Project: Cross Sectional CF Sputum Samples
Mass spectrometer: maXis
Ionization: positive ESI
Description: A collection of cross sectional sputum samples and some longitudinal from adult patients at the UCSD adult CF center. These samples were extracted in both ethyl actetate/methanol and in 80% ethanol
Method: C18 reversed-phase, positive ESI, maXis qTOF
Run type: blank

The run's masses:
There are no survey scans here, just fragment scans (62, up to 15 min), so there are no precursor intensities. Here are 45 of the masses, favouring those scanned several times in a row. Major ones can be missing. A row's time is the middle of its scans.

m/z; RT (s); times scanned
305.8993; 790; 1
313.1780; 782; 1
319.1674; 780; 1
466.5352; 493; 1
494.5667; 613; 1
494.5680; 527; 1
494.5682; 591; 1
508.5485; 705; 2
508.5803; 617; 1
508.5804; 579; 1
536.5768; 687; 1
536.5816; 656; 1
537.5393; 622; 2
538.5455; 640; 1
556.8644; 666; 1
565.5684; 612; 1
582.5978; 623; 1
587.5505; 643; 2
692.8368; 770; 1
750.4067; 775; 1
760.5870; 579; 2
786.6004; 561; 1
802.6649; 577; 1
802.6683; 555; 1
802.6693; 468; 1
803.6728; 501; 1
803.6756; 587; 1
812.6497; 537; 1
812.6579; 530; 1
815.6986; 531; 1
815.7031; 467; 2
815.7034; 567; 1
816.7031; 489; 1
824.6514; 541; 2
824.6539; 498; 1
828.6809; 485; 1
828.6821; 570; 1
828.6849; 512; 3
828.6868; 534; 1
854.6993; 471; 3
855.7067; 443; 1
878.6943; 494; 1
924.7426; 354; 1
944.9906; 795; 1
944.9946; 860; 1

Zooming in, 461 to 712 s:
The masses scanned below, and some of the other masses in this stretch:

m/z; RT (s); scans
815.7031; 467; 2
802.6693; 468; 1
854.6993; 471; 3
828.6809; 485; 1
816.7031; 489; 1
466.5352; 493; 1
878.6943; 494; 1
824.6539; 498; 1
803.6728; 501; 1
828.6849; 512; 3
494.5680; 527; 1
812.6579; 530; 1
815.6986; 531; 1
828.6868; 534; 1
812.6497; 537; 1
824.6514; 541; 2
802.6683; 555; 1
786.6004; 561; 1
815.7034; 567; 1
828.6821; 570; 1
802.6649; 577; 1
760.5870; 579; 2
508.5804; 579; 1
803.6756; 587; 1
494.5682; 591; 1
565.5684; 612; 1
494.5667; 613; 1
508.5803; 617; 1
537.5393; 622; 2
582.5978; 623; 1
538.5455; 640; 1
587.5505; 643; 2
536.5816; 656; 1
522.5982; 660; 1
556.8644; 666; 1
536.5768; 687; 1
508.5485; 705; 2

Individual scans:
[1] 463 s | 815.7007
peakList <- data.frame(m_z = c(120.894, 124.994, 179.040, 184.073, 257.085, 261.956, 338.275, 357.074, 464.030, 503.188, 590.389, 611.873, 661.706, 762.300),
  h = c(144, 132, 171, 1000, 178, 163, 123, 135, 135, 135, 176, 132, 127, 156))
Level 3: SM 42:1;O2 | C47H95N2O6P | [M+H]+.

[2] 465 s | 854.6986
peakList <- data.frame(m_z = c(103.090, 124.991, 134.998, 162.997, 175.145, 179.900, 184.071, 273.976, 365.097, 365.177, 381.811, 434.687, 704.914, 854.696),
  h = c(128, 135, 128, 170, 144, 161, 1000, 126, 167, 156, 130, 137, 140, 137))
ether phosphatidylcholine; PC O-42:3; C50H96NO7P; [M+H]+. Only the total of carbons and double bonds is known.

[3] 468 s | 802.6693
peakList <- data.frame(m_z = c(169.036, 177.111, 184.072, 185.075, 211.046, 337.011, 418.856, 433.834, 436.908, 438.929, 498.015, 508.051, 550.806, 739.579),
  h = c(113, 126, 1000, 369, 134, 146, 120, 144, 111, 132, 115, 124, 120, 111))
Lipid: PC O-38:1 (C46H92NO7P, [M+H]+).

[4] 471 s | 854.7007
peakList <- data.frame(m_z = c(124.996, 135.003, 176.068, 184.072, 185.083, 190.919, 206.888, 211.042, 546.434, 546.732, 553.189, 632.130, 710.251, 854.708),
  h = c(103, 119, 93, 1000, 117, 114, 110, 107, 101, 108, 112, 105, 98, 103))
ether phosphatidylcholine; PC O-42:3; C50H96NO7P; [M+H]+. Sum composition; the individual chains are not resolved.
Peak formulas, by exact mass:
  185.083 = C12H11NO+•
  854.708 = precursor

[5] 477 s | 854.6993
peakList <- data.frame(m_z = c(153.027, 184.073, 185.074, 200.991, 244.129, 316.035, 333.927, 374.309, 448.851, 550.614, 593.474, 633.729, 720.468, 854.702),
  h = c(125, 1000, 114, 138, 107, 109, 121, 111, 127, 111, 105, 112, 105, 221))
[M+H]+ of PC O-42:3, C50H96NO7P (rule-based lipid annotation). Sum composition; the individual chains are not resolved.
Peak formulas, by exact mass:
  244.129 = C8H23NO5P+
  633.729 = C45H93+
  854.702 = precursor

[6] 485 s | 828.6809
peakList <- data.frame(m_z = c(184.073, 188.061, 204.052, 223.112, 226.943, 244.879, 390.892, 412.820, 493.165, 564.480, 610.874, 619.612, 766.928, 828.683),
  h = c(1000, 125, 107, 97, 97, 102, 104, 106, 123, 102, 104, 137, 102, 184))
Level 3: PC O-40:2 | C48H94NO7P | [M+H]+.
Peak formulas, by exact mass:
  223.112 = C16H15O+
  828.683 = precursor

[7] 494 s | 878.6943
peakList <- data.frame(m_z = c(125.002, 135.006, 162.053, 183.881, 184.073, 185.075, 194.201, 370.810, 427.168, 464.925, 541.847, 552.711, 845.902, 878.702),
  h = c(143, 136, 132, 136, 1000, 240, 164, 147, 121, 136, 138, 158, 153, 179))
Lipid: PC O-44:5 (C52H96NO7P, [M+H]+).

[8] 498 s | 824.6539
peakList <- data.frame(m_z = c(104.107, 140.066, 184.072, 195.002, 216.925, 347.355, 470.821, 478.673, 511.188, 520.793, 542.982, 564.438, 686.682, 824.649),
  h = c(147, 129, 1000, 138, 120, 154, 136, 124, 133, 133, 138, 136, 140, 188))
Level 3: PC O-40:4 | C48H90NO7P | [M+H]+. Only the total of carbons and double bonds is known.
Peak formulas, by exact mass:
  104.107 = C5H14NO+
  564.438 = C30H63NO6P+
  686.682 = C46H88NO2+
  824.649 = precursor

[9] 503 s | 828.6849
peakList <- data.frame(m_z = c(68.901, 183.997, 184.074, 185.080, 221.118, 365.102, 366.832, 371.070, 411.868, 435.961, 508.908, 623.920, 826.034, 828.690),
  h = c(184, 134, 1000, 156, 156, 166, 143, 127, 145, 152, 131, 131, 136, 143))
Lipid: PC O-40:2 (C48H94NO7P, [M+H]+).
Peak formulas, by exact mass:
  221.118 = C13H17O3+
  828.690 = precursor

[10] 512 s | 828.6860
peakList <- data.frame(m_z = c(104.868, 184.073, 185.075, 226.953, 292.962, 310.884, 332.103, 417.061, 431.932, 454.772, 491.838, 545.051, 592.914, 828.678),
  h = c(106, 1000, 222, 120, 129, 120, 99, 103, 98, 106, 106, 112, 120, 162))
Lipid: PC O-40:2 (C48H94NO7P, [M+H]+).

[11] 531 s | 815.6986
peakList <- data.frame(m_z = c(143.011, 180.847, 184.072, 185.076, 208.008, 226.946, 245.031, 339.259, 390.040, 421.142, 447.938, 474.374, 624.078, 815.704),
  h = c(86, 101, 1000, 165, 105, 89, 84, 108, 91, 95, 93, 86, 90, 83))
Level 3: SM 42:1;O2 | C47H95N2O6P | [M+H]+. Sum composition; the individual chains are not resolved.
Peak formulas, by exact mass:
  143.011 = C2H8O5P+
  815.704 = precursor

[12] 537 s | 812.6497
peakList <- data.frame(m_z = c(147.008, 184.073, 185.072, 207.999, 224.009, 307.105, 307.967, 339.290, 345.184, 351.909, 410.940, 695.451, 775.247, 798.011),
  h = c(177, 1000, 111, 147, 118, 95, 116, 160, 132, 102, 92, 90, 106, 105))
Formula only (level 4): ion C47H91NO7P+; adduct uncertain.
Peak formulas, by exact mass:
  224.009 = C9H7NO4P+
  339.290 = C21H39O3+

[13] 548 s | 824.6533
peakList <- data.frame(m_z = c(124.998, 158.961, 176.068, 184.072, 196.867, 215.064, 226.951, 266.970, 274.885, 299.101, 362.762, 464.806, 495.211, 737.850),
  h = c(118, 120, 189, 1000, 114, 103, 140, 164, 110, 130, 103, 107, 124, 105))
[M+H]+ of PC O-40:4, C48H90NO7P (rule-based lipid annotation). Only the total of carbons and double bonds is known.

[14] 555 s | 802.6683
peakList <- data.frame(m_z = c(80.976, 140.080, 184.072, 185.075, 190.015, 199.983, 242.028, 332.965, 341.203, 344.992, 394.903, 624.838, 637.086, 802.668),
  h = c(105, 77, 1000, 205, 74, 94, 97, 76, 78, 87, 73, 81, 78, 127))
Level 3: PC O-38:1 | C46H92NO7P | [M+H]+. Only the total of carbons and double bonds is known.

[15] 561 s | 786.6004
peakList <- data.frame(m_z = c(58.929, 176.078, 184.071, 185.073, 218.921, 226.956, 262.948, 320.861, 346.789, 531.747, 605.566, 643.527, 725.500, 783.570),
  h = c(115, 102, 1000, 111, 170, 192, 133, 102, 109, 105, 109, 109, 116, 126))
phosphatidylcholine; PC 36:2; C44H84NO8P; [M+H]+. Only the total of carbons and double bonds is known.
Peak formulas, by exact mass:
  643.527 = C41H71O5+

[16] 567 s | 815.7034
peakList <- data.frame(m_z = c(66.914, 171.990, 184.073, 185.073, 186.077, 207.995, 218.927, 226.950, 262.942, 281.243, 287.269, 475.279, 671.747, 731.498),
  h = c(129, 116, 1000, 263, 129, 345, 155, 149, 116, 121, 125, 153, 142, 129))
Level 3: SM 42:1;O2 | C47H95N2O6P | [M+H]+.
Peak formulas, by exact mass:
  287.269 = C16H35N2O2+

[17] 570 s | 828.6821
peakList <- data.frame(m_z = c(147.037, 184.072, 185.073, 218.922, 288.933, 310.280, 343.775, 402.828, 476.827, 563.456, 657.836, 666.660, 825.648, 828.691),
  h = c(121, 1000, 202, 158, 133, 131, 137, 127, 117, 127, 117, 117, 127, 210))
[M+H]+ of PC O-40:2, C48H94NO7P (rule-based lipid annotation).

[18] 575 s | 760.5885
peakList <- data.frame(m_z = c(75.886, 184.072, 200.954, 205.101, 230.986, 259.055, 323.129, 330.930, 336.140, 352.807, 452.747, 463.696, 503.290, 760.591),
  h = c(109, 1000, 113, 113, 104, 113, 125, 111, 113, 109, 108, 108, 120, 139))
[M+H]+ of PC 34:1, C42H82NO8P (rule-based lipid annotation).
Peak formulas, by exact mass:
  205.101 = C16H13+
  760.591 = precursor

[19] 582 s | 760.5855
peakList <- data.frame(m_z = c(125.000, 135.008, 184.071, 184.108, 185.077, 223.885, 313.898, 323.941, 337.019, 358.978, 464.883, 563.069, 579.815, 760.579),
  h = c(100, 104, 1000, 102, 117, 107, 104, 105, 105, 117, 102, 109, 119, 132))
Fragments are those of a phosphatidylcholine. Mass fits PC 34:1, C42H82NO8P, as [M+H]+. Only the total of carbons and double bonds is known.
Peak formulas, by exact mass:
  125.000 = C2H6O4P+
  760.579 = precursor

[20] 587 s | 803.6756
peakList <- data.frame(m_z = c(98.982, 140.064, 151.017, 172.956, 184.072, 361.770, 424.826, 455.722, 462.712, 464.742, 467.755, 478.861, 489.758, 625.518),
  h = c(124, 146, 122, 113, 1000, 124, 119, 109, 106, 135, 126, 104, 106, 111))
Tentative composition C46H93NO7P+. The selected precursor is its M+1 isotope peak.

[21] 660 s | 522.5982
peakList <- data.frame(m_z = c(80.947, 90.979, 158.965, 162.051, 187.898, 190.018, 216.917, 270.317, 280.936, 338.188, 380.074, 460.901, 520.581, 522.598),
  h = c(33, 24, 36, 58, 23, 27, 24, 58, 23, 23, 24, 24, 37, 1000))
Tentative composition C36H76N+.

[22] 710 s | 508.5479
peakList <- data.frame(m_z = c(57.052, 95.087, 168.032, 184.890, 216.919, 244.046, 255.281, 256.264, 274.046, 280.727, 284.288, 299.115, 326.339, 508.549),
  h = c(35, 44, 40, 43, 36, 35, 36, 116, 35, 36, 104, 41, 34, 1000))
Not annotated.

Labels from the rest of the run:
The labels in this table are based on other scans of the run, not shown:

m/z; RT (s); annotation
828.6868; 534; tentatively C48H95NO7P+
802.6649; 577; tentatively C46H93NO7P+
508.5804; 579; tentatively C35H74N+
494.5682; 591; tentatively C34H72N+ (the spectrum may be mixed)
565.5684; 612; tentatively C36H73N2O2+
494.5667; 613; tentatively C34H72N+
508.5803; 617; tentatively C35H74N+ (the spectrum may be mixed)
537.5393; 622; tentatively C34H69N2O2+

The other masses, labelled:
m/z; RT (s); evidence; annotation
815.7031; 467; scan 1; SM 42:1;O2, C47H95N2O6P [M+H]+
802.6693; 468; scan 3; PC O-38:1, C46H92NO7P [M+H]+
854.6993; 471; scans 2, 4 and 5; PC O-42:3, C50H96NO7P [M+H]+
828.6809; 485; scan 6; PC O-40:2, C48H94NO7P [M+H]+
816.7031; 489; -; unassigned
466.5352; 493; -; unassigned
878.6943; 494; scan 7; PC O-44:5, C52H96NO7P [M+H]+
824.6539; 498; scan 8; PC O-40:4, C48H90NO7P [M+H]+
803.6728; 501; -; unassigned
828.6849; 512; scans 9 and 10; PC O-40:2, C48H94NO7P [M+H]+
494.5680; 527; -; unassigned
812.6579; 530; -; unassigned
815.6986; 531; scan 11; SM 42:1;O2, C47H95N2O6P [M+H]+
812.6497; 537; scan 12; C47H91NO7P+
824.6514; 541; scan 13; PC O-40:4, C48H90NO7P [M+H]+
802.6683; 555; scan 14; PC O-38:1, C46H92NO7P [M+H]+
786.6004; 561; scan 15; PC 36:2, C44H84NO8P [M+H]+
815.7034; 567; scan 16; SM 42:1;O2, C47H95N2O6P [M+H]+
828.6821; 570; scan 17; PC O-40:2, C48H94NO7P [M+H]+
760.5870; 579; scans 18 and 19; PC 34:1, C42H82NO8P [M+H]+
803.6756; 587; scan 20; perhaps an isotope peak of C46H93NO7P+
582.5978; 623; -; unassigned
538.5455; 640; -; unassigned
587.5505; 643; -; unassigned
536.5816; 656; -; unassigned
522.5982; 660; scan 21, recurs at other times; tentatively C36H76N+ (perhaps background, or a peak's tail)
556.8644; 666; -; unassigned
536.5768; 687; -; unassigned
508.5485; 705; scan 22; unassigned